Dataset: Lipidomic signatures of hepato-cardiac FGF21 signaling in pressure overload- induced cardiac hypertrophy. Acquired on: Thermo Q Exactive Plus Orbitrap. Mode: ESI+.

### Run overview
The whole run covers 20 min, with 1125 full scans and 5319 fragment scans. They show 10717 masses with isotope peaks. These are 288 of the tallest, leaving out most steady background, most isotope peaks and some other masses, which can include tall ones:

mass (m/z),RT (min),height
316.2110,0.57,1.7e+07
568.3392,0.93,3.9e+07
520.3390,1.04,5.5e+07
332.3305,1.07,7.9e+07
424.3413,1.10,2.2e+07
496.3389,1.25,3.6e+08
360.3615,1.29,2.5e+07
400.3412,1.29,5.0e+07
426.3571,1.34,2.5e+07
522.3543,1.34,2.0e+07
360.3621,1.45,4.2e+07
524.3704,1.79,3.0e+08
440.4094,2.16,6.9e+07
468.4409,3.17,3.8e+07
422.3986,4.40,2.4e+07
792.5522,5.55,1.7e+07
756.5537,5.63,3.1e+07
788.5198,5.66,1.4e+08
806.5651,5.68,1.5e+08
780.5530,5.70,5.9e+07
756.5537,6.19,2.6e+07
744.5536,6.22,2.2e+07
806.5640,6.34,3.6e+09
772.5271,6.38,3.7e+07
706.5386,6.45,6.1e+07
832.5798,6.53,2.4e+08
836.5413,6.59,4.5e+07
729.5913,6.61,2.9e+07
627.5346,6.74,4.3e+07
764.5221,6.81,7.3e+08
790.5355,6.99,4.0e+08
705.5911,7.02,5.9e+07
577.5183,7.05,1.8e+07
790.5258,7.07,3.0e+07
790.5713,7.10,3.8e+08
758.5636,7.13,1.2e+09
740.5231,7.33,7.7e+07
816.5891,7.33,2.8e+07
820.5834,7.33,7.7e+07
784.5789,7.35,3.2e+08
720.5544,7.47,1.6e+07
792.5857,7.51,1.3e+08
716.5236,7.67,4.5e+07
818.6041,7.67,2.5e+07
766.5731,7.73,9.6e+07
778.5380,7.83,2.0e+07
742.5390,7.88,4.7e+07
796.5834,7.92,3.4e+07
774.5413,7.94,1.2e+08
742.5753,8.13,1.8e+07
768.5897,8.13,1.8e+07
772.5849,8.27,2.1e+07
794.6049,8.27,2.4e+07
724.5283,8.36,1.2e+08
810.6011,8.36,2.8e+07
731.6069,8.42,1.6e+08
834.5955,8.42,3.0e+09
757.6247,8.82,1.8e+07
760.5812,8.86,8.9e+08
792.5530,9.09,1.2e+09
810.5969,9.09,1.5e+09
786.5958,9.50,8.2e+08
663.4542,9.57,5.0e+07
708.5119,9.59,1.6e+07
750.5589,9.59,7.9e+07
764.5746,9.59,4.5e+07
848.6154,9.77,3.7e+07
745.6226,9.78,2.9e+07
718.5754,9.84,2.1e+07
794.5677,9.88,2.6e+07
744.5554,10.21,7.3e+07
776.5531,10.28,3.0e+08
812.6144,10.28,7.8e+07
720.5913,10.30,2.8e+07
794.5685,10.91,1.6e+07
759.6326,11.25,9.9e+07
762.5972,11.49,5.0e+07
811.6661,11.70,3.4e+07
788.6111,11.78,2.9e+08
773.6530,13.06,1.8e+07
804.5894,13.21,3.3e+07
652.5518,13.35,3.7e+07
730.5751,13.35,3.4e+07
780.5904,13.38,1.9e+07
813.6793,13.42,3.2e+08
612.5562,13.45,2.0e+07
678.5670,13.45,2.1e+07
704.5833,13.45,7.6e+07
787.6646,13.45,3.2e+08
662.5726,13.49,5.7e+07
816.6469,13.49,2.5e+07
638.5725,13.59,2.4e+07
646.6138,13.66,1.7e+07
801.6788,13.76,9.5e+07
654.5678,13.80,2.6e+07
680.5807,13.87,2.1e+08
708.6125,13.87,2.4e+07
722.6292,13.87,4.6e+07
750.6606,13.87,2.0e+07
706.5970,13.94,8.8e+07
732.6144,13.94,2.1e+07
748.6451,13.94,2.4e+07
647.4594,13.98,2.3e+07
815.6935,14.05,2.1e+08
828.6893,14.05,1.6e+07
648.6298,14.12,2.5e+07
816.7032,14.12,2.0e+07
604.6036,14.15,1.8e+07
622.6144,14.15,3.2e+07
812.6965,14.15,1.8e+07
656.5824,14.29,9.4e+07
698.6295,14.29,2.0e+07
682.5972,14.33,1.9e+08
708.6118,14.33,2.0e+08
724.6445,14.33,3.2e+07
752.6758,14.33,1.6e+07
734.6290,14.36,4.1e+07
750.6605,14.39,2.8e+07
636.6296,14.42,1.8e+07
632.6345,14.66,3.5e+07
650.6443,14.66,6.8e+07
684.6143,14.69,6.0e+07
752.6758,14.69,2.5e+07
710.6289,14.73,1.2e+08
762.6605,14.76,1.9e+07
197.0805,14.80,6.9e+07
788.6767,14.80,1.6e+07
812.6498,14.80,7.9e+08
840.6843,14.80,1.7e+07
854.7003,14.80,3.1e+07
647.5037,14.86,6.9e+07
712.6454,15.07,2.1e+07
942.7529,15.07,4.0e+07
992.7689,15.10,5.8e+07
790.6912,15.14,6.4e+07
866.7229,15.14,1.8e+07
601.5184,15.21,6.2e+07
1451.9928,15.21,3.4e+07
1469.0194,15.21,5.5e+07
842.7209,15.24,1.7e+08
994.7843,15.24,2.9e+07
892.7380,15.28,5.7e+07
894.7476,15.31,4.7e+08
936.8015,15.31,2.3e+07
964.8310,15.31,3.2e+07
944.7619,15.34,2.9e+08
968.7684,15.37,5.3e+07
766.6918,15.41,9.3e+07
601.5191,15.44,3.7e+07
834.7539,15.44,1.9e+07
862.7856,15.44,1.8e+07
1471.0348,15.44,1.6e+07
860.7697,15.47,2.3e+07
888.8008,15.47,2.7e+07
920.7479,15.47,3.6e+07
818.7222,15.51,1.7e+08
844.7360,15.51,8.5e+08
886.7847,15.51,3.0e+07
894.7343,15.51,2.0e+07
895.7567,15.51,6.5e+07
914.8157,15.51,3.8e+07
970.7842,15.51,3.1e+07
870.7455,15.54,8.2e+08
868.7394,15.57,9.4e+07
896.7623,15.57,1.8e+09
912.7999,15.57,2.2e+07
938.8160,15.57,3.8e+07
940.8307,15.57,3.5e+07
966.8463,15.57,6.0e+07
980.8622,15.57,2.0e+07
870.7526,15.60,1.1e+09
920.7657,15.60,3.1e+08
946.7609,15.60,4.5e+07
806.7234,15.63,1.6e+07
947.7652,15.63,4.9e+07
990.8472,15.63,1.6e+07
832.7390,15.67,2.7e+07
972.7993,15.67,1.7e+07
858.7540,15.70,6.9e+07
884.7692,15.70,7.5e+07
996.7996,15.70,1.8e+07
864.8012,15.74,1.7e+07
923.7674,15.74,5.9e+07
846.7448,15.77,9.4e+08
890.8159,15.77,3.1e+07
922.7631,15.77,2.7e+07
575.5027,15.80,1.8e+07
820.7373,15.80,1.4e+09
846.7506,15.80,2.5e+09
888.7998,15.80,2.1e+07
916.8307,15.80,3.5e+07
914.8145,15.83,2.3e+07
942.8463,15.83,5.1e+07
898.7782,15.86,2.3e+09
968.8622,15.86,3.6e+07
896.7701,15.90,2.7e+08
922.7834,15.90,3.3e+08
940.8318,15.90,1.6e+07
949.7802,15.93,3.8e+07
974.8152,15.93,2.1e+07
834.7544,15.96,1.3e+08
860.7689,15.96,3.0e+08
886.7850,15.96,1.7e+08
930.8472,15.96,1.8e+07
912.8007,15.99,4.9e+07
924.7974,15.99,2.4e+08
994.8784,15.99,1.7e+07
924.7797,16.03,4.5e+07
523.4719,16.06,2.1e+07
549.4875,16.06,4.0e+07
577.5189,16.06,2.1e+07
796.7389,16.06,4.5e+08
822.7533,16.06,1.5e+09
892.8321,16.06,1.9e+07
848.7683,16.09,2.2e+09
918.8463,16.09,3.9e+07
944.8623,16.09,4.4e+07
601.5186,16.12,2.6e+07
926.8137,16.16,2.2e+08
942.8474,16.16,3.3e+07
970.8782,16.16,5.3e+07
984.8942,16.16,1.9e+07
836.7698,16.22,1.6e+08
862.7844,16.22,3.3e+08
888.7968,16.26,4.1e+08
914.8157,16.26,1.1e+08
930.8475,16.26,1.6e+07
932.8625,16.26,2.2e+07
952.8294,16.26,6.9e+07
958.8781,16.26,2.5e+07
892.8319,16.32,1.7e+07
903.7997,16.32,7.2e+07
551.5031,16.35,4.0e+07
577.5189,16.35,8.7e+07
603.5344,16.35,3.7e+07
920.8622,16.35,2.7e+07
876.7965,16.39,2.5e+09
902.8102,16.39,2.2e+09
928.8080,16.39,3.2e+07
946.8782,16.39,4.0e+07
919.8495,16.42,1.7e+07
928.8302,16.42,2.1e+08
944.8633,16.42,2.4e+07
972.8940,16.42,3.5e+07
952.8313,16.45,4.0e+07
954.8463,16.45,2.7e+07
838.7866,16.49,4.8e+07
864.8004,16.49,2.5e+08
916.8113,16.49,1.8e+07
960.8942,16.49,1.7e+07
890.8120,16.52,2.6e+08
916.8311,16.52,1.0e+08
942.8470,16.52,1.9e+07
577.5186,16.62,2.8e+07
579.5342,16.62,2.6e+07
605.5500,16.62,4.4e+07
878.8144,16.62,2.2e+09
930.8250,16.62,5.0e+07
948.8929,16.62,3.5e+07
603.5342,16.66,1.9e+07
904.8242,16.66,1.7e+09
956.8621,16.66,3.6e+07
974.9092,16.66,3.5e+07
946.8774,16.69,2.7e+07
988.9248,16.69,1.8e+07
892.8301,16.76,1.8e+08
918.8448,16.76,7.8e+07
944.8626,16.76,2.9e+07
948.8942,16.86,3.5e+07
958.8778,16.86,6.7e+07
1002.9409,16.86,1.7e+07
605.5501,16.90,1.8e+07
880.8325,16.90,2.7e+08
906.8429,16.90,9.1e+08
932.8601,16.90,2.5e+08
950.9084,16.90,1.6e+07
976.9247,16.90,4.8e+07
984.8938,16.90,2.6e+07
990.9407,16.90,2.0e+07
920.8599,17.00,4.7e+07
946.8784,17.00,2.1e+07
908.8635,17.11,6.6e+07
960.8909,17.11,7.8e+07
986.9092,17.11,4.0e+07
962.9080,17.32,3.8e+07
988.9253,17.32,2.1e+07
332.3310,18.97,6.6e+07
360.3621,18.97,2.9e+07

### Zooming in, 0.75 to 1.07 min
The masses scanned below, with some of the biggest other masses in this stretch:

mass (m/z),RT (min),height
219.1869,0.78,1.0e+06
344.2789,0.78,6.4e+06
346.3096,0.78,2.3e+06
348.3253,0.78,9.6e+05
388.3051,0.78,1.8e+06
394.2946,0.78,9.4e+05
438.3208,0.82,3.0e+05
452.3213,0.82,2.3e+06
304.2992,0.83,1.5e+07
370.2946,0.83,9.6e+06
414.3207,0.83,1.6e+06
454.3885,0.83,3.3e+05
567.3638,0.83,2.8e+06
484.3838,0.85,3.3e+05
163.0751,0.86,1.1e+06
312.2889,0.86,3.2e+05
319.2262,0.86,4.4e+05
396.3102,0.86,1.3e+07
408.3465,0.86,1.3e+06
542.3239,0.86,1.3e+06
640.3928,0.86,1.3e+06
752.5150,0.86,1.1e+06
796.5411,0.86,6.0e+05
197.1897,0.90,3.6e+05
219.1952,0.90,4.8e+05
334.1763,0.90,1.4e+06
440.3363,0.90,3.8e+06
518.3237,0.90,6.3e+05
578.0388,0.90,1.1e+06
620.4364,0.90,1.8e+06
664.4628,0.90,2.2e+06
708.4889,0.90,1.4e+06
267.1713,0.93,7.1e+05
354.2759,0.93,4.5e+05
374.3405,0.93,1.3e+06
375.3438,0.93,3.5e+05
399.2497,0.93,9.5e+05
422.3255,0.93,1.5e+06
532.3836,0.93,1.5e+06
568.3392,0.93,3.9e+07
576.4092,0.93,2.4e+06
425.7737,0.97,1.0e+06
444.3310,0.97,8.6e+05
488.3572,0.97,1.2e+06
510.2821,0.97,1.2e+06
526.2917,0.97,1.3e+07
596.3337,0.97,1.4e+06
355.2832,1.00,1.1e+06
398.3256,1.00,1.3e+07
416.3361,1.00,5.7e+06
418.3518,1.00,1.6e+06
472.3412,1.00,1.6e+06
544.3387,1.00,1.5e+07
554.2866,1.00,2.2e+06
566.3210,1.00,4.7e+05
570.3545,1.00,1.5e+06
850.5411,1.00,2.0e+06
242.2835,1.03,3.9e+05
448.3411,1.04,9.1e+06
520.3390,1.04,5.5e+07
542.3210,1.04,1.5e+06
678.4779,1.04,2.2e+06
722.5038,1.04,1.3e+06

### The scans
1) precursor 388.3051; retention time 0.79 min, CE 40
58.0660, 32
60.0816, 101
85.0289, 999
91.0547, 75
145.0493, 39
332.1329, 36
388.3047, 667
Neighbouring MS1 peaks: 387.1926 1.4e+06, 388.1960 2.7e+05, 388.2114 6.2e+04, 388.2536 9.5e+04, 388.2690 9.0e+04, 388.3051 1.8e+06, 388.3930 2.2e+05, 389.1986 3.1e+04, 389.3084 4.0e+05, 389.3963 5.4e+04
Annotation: Fragments are those of a acylcarnitine. Mass fits CAR 14:0;O, C21H41NO5, as [M+H]+. Only the carbons, unsaturation and extra oxygens of the chain are known.
Assigned peaks: 60.0816 C3H10N+; 85.0289 C4H5O2+; 91.0547 C7H7+; 388.3047 C21H42NO5+ (precursor)

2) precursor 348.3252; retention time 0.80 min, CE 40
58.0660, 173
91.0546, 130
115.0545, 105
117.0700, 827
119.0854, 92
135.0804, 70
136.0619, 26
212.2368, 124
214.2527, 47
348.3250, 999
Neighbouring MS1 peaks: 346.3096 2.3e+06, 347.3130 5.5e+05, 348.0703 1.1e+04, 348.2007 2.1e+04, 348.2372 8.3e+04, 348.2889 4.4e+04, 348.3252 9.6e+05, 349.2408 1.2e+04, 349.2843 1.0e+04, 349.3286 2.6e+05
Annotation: The ion is C23H42NO+. Class: Benzene and substituted derivatives.
Assigned peaks: 58.0660 C3H8N+; 91.0546 C7H7+; 115.0545 C9H7+; 117.0700 C9H9+; 119.0854 C9H11+; 135.0804 C9H11O+; 212.2368 C14H30N+; 214.2527 C14H32N+; 348.3250 C23H42NO+ (precursor)
Ranked candidates for C23H42NO [M]+: 0.23 CCCCCCCCCCCC[N+](C)(C)C(C)C(O)c1ccccc1; 0.77 not listed

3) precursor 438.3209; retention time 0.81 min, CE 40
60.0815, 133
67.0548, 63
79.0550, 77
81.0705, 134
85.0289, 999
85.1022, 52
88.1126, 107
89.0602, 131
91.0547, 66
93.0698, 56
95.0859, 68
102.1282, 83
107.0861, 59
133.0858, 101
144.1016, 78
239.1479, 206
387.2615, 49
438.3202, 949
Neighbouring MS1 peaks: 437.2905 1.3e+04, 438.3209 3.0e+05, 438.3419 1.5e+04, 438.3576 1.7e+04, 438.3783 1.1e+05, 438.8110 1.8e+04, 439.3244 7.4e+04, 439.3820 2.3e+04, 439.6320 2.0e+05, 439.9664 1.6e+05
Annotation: CAR 18:3;O, C25H43NO5, [M+H]+; acylcarnitine by its class-specific fragments.
Assigned peaks: 60.0815 C3H10N+; 67.0548 C5H7+; 79.0550 C6H7+; 81.0705 C6H9+; 85.0289 C4H5O2+; 85.1022 C6H13+; 88.1126 C5H14N+; 91.0547 C7H7+; 93.0698 C7H9+; 95.0859 C7H11+; 102.1282 C6H16N+; 107.0861 C8H11+; 144.1016 C7H14NO2+; 438.3202 C25H44NO5+ (precursor)

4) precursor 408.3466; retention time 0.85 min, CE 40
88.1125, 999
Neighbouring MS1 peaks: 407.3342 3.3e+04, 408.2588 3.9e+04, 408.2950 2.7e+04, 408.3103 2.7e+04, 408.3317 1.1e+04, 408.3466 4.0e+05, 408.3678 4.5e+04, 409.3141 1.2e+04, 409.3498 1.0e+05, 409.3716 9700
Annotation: Best ion formula, uncertain: C25H46NO3+.
Assigned peaks: 88.1125 C5H14N+

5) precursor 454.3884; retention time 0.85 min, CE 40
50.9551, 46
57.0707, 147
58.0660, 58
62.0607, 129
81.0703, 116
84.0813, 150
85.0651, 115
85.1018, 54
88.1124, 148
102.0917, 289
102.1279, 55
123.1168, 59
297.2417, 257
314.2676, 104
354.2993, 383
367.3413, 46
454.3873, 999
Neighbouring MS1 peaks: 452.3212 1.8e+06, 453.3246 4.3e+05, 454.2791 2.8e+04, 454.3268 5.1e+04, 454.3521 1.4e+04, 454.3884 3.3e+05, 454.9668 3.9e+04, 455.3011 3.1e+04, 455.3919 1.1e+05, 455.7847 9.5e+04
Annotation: Tentative formulas, best first: C27H52NO4+ 0.86. If C27H52NO4+: assigned ions: 354.2993 C21H40NO3+, 297.2417 C18H33O3+, 123.1168 C9H15+, 102.1279 C6H16N+, 102.0917 C5H12NO+, 88.1124 C5H14N+, 85.1018 C6H13+, 85.0651 C5H9O+, 84.0813 C5H10N+, 81.0703 C6H9+, 62.0607 C2H8NO+, 58.0660 C3H8N+, 57.0707 C4H9+.

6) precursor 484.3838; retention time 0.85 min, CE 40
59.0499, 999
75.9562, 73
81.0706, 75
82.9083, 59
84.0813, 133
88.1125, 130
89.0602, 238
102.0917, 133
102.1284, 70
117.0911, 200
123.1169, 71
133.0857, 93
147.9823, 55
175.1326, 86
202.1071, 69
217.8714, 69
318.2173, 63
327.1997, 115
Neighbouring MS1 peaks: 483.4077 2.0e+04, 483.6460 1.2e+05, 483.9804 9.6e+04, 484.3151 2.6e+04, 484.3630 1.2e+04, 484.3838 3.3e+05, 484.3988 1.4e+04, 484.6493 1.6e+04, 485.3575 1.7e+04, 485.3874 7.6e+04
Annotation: [M+NH4]+ of C24H50O8; a weak lead is CCCCCCCCCCOCCOCCOCCOCCOCCOCCOCCO or something close to it. Class: Organooxygen compounds. This scan alone may not settle the call.
Assigned peaks: 59.0499 C3H7O+; 81.0706 C6H9+; 89.0602 C4H9O2+; 117.0911 C6H13O2+; 123.1169 C9H15+; 133.0857 C6H13O3+; 175.1326 C9H19O3+; 202.1071 C9H16NO4+

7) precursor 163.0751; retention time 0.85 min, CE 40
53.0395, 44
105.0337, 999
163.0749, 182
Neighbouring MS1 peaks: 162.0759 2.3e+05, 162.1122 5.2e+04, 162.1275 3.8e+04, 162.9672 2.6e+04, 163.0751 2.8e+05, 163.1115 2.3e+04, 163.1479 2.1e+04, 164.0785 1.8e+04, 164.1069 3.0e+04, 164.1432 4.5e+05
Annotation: The ion is C10H11O2+.
Assigned peaks: 53.0395 C4H5+; 105.0337 C7H5O+; 163.0749 C10H11O2+ (precursor)

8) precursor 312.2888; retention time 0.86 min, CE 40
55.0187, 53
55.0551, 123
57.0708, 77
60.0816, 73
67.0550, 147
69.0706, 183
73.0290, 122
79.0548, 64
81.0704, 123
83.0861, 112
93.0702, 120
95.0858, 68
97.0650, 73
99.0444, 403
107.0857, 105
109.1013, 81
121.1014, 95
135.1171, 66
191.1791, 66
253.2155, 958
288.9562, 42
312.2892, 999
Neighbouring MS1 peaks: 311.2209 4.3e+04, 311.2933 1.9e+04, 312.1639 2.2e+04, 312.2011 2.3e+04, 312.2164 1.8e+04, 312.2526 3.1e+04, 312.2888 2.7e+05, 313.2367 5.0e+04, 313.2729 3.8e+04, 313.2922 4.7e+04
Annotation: Likely formula C19H38NO2 ([M]+, ion C19H38NO2+). Class: Organonitrogen compounds.
Assigned peaks: 55.0187 C3H3O+; 55.0551 C4H7+; 57.0708 C4H9+; 60.0816 C3H10N+; 67.0550 C5H7+; 69.0706 C5H9+; 73.0290 C3H5O2+; 79.0548 C6H7+; 81.0704 C6H9+; 83.0861 C6H11+; 93.0702 C7H9+; 95.0858 C7H11+; 97.0650 C6H9O+; 99.0444 C5H7O2+; 107.0857 C8H11+; 109.1013 C8H13+; 121.1014 C9H13+; 135.1171 C10H15+; 253.2155 C16H29O2+; 312.2892 C19H38NO2+ (precursor)

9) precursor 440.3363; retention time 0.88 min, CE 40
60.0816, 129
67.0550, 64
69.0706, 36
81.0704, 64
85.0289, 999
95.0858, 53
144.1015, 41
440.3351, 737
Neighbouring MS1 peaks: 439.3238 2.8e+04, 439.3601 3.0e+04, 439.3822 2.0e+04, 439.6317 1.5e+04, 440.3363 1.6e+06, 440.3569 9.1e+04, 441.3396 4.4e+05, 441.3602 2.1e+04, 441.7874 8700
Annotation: CAR 18:2;O, C25H45NO5, [M+H]+; acylcarnitine by its class-specific fragments.
Assigned peaks: 60.0816 C3H10N+; 67.0550 C5H7+; 81.0704 C6H9+; 85.0289 C4H5O2+; 95.0858 C7H11+; 144.1015 C7H14NO2+; 440.3351 C25H46NO5+ (precursor)

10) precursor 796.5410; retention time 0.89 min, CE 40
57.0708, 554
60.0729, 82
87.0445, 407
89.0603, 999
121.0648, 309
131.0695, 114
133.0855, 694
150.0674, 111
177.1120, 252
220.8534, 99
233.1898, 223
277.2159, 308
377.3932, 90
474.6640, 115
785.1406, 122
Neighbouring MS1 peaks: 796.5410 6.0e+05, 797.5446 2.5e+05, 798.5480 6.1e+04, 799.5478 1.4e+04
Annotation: Likely formula C40H74O14 ([M+NH4]+, ion C40H78NO14+). Class: Benzene and substituted derivatives.
Assigned peaks: 57.0708 C4H9+; 87.0445 C4H7O2+; 89.0603 C4H9O2+; 121.0648 C8H9O+; 133.0855 C6H13O3+; 150.0674 C9H10O2+•; 177.1120 C8H17O4+; 233.1898 C16H25O+; 277.2159 C18H29O2+
Ranked candidates for C40H74O14 [M+NH4]+: 0.48 Triton X-100.13, CC(C)(C)CC(C)(C)c1ccc(OCCOCCOCCOCCOCCOCCOCCOCCOCCOCCOCCOCCOCCO)cc1; 0.15 CCCCCCCCc1ccc(OCCOCCOCCOCCOCCOCCOCCOCCOCCOCCOCCOCCOCCO)cc1; 0.37 not listed

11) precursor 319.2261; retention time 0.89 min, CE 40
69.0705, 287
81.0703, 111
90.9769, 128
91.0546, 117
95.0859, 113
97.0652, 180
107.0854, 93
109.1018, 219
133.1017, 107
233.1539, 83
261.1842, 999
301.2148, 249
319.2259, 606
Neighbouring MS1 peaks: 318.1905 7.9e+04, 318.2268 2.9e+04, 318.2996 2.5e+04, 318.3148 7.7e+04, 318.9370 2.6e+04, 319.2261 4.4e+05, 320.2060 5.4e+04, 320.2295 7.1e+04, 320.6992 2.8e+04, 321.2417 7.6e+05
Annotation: Best ion formula, uncertain: C20H31O3+.
Assigned peaks: 69.0705 C5H9+; 81.0703 C6H9+; 91.0546 C7H7+; 95.0859 C7H11+; 97.0652 C6H9O+; 107.0854 C8H11+; 109.1018 C8H13+; 133.1017 C10H13+; 233.1539 C15H21O2+; 261.1842 C17H25O2+; 319.2259 C20H31O3+ (precursor)

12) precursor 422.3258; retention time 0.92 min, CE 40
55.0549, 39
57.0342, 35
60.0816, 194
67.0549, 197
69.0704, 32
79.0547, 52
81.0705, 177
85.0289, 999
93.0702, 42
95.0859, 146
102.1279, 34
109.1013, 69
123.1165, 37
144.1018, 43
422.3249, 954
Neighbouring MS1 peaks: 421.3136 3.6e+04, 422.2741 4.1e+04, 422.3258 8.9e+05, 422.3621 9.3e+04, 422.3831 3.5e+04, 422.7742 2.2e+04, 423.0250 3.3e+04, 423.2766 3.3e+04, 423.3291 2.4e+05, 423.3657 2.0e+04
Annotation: Appears at about the same time as scan 9, and together they fit one molecule, C25H45NO5, as [M+H]+ there and [M+H-H2O]+ here. So this ion is probably C25H44NO4+.
Assigned peaks: 60.0816 C3H10N+; 67.0549 C5H7+; 79.0547 C6H7+; 81.0705 C6H9+; 85.0289 C4H5O2+; 93.0702 C7H9+; 95.0859 C7H11+; 109.1013 C8H13+; 144.1018 C7H14NO2+; 422.3249 C25H44NO4+ (precursor)

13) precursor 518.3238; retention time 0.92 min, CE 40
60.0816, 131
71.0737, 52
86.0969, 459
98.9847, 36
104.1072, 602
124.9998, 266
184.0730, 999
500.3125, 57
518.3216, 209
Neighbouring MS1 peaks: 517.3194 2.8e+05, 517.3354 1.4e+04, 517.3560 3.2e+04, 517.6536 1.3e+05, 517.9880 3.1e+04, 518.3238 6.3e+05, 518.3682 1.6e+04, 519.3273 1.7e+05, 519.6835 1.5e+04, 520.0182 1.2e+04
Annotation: Level 3: LPC 18:3 | C26H48NO7P | [M+H]+.
Assigned peaks: 60.0816 C3H10N+; 86.0969 C5H12N+; 104.1072 C5H14NO+; 124.9998 C2H6O4P+; 184.0730 C5H15NO4P+; 500.3125 C26H47NO6P+; 518.3216 C26H49NO7P+ (precursor)

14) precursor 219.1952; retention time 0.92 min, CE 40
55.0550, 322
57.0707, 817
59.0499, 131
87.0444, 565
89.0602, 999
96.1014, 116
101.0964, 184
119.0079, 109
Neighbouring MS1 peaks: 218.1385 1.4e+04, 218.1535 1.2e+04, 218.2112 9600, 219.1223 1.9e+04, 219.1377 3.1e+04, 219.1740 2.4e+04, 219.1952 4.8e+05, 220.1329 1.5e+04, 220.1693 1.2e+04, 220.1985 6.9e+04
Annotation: Likely formula C12H26O3 ([M+H]+, ion C12H27O3+). Class: Organooxygen compounds.
Assigned peaks: 55.0550 C4H7+; 57.0707 C4H9+; 59.0499 C3H7O+; 87.0444 C4H7O2+; 101.0964 C6H13O+
Ranked candidates for C12H26O3 [M+H]+: 0.45 1-[2-(2-butoxyethoxy)ethoxy]butane, CCCCOCCOCCOCCCC; 0.55 not listed

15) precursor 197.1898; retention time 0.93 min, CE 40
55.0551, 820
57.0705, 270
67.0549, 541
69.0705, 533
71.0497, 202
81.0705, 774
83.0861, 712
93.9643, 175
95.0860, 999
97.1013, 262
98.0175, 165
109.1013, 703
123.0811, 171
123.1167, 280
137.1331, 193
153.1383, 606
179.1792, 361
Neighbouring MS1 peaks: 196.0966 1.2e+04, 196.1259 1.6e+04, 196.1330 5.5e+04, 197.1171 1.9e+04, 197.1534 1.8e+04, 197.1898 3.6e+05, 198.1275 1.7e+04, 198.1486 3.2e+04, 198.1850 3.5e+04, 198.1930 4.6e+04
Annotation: The ion is C13H25O+.
Assigned peaks: 55.0551 C4H7+; 57.0705 C4H9+; 67.0549 C5H7+; 69.0705 C5H9+; 71.0497 C4H7O+; 81.0705 C6H9+; 83.0861 C6H11+; 95.0860 C7H11+; 97.1013 C7H13+; 109.1013 C8H13+; 123.1167 C9H15+; 137.1331 C10H17+; 179.1792 C13H23+

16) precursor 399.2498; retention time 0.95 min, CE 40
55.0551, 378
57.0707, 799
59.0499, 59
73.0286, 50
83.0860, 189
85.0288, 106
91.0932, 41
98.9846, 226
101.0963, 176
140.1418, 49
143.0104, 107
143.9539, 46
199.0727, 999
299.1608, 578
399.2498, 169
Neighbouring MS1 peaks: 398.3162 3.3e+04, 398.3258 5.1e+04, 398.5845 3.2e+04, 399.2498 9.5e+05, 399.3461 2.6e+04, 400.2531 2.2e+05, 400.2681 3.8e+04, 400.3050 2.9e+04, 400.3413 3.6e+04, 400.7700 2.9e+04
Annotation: The ion is C18H40O7P+. Class: Organic phosphoric acids and derivatives.
Assigned peaks: 55.0551 C4H7+; 57.0707 C4H9+; 59.0499 C3H7O+; 73.0286 C3H5O2+; 83.0860 C6H11+; 85.0288 C4H5O2+; 98.9846 H4O4P+; 101.0963 C6H13O+; 143.0104 C2H8O5P+; 199.0727 C6H16O5P+; 399.2498 C18H40O7P+ (precursor)

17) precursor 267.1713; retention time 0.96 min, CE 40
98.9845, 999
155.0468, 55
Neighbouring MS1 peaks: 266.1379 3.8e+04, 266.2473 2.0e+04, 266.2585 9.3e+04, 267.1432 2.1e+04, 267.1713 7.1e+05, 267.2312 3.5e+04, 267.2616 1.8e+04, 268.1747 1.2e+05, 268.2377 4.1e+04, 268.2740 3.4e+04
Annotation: Best structure, with high confidence: Tributyl phosphate, CCCCOP(=O)(OCCCC)OCCCC (C12H27O4P, [M+H]+). Class: Organic phosphoric acids and derivatives.
Assigned peaks: 98.9845 H4O4P+; 155.0468 C4H12O4P+
Ranked candidates for C12H27O4P [M+H]+: 0.91 Tributyl phosphate, CCCCOP(=O)(OCCCC)OCCCC; 0.09 not listed

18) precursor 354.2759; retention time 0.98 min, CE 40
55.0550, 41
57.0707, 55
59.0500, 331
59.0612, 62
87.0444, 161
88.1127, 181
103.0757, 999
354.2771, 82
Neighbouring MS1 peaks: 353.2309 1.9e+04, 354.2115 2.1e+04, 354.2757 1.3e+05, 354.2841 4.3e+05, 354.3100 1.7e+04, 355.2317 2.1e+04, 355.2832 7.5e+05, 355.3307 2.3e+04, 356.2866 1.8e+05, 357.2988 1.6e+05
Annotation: By mass alone: 88.1127 C5H14N+, 87.0444 C4H7O2+, 59.0612 C2H7N2+, 59.0500 C3H7O+, 57.0707 C4H9+. Tentative formulas, best first: C19H36N3O3+ 0.18. The spectrum may be mixed.

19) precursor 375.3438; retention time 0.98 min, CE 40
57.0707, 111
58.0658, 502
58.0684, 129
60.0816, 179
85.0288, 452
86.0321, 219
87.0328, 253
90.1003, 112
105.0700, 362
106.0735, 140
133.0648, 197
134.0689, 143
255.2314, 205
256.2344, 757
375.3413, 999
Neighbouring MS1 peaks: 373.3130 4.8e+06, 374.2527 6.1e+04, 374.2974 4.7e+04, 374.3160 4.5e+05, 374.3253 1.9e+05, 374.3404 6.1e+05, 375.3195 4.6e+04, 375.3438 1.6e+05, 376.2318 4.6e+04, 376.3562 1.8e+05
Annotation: Best ion formula, uncertain: C25H44NO+. What was isolated is the M+1 isotope of that ion.

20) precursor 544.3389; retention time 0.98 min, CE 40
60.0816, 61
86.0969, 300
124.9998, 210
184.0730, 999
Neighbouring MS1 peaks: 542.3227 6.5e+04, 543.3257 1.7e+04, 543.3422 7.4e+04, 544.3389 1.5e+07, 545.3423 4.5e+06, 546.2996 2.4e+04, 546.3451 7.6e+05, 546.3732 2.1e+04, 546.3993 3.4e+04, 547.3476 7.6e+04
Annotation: Lipid: LPC 20:4 (C28H50NO7P, [M+H]+).
Assigned peaks: 60.0816 C3H10N+; 86.0969 C5H12N+; 124.9998 C2H6O4P+; 184.0730 C5H15NO4P+

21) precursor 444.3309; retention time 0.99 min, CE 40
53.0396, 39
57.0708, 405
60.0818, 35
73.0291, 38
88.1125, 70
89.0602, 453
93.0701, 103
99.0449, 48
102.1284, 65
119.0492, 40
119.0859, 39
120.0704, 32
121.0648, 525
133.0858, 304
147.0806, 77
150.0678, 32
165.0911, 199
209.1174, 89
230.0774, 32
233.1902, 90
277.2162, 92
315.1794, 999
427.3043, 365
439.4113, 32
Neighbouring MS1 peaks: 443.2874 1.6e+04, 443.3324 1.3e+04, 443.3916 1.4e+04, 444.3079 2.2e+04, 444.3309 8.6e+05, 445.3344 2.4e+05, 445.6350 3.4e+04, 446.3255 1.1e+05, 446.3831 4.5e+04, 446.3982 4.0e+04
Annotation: The ion is C24H46NO6+. Class: Benzene and substituted derivatives.
Assigned peaks: 57.0708 C4H9+; 93.0701 C7H9+; 99.0449 C5H7O2+; 119.0492 C8H7O+; 121.0648 C8H9O+; 147.0806 C10H11O+; 165.0911 C10H13O2+; 209.1174 C12H17O3+; 233.1902 C16H25O+; 315.1794 C16H27O6+; 427.3043 C24H43O6+

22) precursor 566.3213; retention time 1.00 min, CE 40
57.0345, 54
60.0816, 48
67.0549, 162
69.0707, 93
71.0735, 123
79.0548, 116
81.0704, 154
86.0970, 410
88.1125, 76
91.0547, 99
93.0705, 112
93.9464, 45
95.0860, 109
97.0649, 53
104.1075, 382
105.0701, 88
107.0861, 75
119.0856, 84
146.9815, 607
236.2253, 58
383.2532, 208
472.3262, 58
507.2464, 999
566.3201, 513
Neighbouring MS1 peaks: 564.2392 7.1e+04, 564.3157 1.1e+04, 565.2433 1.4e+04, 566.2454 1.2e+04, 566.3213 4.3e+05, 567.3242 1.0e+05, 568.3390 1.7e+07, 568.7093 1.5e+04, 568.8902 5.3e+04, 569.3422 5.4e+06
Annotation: Elutes with scan 20, and the two masses fit one molecule, C28H50NO7P, as [M+H]+ there and [M+Na]+ here. The ion is then C28H50NNaO7P+.
Assigned peaks: 57.0345 C3H5O+; 60.0816 C3H10N+; 67.0549 C5H7+; 69.0707 C5H9+; 79.0548 C6H7+; 81.0704 C6H9+; 86.0970 C5H12N+; 88.1125 C5H14N+; 91.0547 C7H7+; 93.0705 C7H9+; 95.0860 C7H11+; 97.0649 C6H9O+; 104.1075 C5H14NO+; 105.0701 C8H9+; 107.0861 C8H11+; 119.0856 C9H11+; 146.9815 C2H5NaO4P+; 566.3201 C28H50NNaO7P+ (precursor)

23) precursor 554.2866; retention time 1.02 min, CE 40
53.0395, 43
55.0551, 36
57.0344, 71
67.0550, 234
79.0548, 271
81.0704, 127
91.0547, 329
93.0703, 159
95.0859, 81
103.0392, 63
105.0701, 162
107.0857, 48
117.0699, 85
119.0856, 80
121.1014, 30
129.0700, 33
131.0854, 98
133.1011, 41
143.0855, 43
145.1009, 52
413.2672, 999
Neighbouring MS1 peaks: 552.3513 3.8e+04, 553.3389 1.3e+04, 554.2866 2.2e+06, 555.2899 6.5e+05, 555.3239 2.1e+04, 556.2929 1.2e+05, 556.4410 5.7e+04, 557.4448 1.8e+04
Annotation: Formula only (level 4): C28H44NO8P, [M+H]+.
Assigned peaks: 53.0395 C4H5+; 57.0344 C3H5O+; 67.0550 C5H7+; 79.0548 C6H7+; 81.0704 C6H9+; 91.0547 C7H7+; 93.0703 C7H9+; 95.0859 C7H11+; 103.0392 C4H7O3+; 105.0701 C8H9+; 107.0857 C8H11+; 117.0699 C9H9+; 119.0856 C9H11+; 131.0854 C10H11+; 133.1011 C10H13+; 143.0855 C11H11+; 145.1009 C11H13+

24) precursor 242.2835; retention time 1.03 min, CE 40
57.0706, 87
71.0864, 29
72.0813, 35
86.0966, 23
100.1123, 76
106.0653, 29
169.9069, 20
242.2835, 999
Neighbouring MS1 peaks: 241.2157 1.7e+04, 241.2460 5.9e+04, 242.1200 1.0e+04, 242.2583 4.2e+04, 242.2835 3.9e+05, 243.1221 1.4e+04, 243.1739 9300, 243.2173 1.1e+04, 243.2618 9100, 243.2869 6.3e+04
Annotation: The ion is C16H36N+. Class: Organonitrogen compounds.
Assigned peaks: 57.0706 C4H9+; 71.0864 C5H11+; 72.0813 C4H10N+; 86.0966 C5H12N+; 100.1123 C6H14N+; 242.2835 C16H36N+ (precursor)

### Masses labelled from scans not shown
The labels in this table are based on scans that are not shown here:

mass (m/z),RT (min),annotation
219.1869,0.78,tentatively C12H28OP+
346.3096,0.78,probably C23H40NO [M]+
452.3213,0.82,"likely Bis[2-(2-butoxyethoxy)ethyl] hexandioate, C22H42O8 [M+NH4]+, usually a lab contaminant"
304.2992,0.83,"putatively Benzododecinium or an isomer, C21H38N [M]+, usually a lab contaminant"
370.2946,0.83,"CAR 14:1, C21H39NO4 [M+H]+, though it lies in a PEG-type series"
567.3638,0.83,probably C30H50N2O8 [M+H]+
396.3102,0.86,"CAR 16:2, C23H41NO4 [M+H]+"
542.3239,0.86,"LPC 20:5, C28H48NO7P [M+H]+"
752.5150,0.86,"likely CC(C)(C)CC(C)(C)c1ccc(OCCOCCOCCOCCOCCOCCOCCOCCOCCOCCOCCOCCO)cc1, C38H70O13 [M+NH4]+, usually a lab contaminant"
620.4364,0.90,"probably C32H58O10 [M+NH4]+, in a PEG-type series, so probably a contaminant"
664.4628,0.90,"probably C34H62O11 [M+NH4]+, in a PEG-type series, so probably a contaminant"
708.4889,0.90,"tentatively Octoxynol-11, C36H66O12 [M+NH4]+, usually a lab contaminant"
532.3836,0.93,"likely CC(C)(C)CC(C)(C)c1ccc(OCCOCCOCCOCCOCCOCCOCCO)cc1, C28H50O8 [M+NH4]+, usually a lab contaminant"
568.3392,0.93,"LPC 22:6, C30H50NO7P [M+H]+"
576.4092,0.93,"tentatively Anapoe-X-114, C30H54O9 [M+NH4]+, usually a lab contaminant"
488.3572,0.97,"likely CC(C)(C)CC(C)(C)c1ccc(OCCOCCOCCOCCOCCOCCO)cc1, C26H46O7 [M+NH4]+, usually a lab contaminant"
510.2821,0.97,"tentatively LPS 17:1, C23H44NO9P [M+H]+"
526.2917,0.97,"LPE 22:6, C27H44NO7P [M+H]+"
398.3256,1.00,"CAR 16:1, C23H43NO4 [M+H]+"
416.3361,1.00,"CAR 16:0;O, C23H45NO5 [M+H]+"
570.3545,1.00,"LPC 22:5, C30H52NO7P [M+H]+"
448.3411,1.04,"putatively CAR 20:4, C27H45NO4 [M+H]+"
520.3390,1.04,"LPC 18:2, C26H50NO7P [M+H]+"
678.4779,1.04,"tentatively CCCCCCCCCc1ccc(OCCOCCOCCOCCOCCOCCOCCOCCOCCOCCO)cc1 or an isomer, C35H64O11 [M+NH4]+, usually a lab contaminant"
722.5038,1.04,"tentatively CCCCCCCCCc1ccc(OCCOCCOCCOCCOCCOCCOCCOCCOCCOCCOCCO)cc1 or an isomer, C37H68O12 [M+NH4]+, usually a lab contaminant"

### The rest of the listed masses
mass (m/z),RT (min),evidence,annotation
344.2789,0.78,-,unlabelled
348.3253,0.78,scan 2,C23H42NO+
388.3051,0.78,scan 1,"CAR 14:0;O, C21H41NO5 [M+H]+"
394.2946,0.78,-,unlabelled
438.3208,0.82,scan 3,"CAR 18:3;O, C25H43NO5 [M+H]+"
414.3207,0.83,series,"probably an ethoxylated polymer, one of a series 44.026 Da apart in neutral mass"
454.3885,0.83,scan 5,unlabelled
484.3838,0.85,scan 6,"tentatively CCCCCCCCCCOCCOCCOCCOCCOCCOCCOCCO or an isomer, C24H50O8 [M+NH4]+, usually a lab contaminant"
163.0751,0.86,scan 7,C10H11O2+
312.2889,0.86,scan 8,probably C19H38NO2 [M]+
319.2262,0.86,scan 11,tentatively C20H31O3+
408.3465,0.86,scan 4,tentatively C25H46NO3+
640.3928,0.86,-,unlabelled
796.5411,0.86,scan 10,probably C40H74O14 [M+NH4]+
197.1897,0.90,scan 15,C13H25O+
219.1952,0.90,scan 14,probably C12H26O3 [M+H]+
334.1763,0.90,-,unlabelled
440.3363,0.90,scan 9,"CAR 18:2;O, C25H45NO5 [M+H]+"
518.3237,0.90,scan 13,"LPC 18:3, C26H48NO7P [M+H]+"
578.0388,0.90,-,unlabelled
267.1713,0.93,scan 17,"Tributyl phosphate, C12H27O4P [M+H]+, usually a lab contaminant"
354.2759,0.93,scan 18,unlabelled
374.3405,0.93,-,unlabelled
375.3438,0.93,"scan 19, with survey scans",probably an isotope peak of 374.3405
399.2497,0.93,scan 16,C18H40O7P+
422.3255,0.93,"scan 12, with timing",probably [M+H-H2O]+ of the molecule that gives 440.3363 (CAR 18:2;O)
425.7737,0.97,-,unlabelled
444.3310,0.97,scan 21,C24H46NO6+
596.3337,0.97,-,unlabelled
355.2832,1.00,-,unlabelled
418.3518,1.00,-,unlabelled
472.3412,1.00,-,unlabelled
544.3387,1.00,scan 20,"LPC 20:4, C28H50NO7P [M+H]+"
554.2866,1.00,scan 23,probably C28H44NO8P [M+H]+
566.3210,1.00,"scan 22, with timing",probably [M+Na]+ of the molecule that gives 544.3387 (LPC 20:4)
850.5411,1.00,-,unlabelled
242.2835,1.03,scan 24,C16H36N+
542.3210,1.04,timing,probably [M+Na]+ of the molecule that gives 520.3390 (LPC 18:2)

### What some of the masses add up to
- At 0.90 min, 2 masses probably come from one molecule, CAR 18:2;O (C25H45NO5): 440.3363 [M+H]+ and 422.3255 [M+H-H2O]+.
- At 1.00 min, 2 masses probably come from one molecule, LPC 20:4 (C28H50NO7P): 544.3387 [M+H]+ and 566.3210 [M+Na]+.
- At 1.04 min, 2 masses probably come from one molecule, LPC 18:2 (C26H50NO7P): 520.3390 [M+H]+ and 542.3210 [M+Na]+.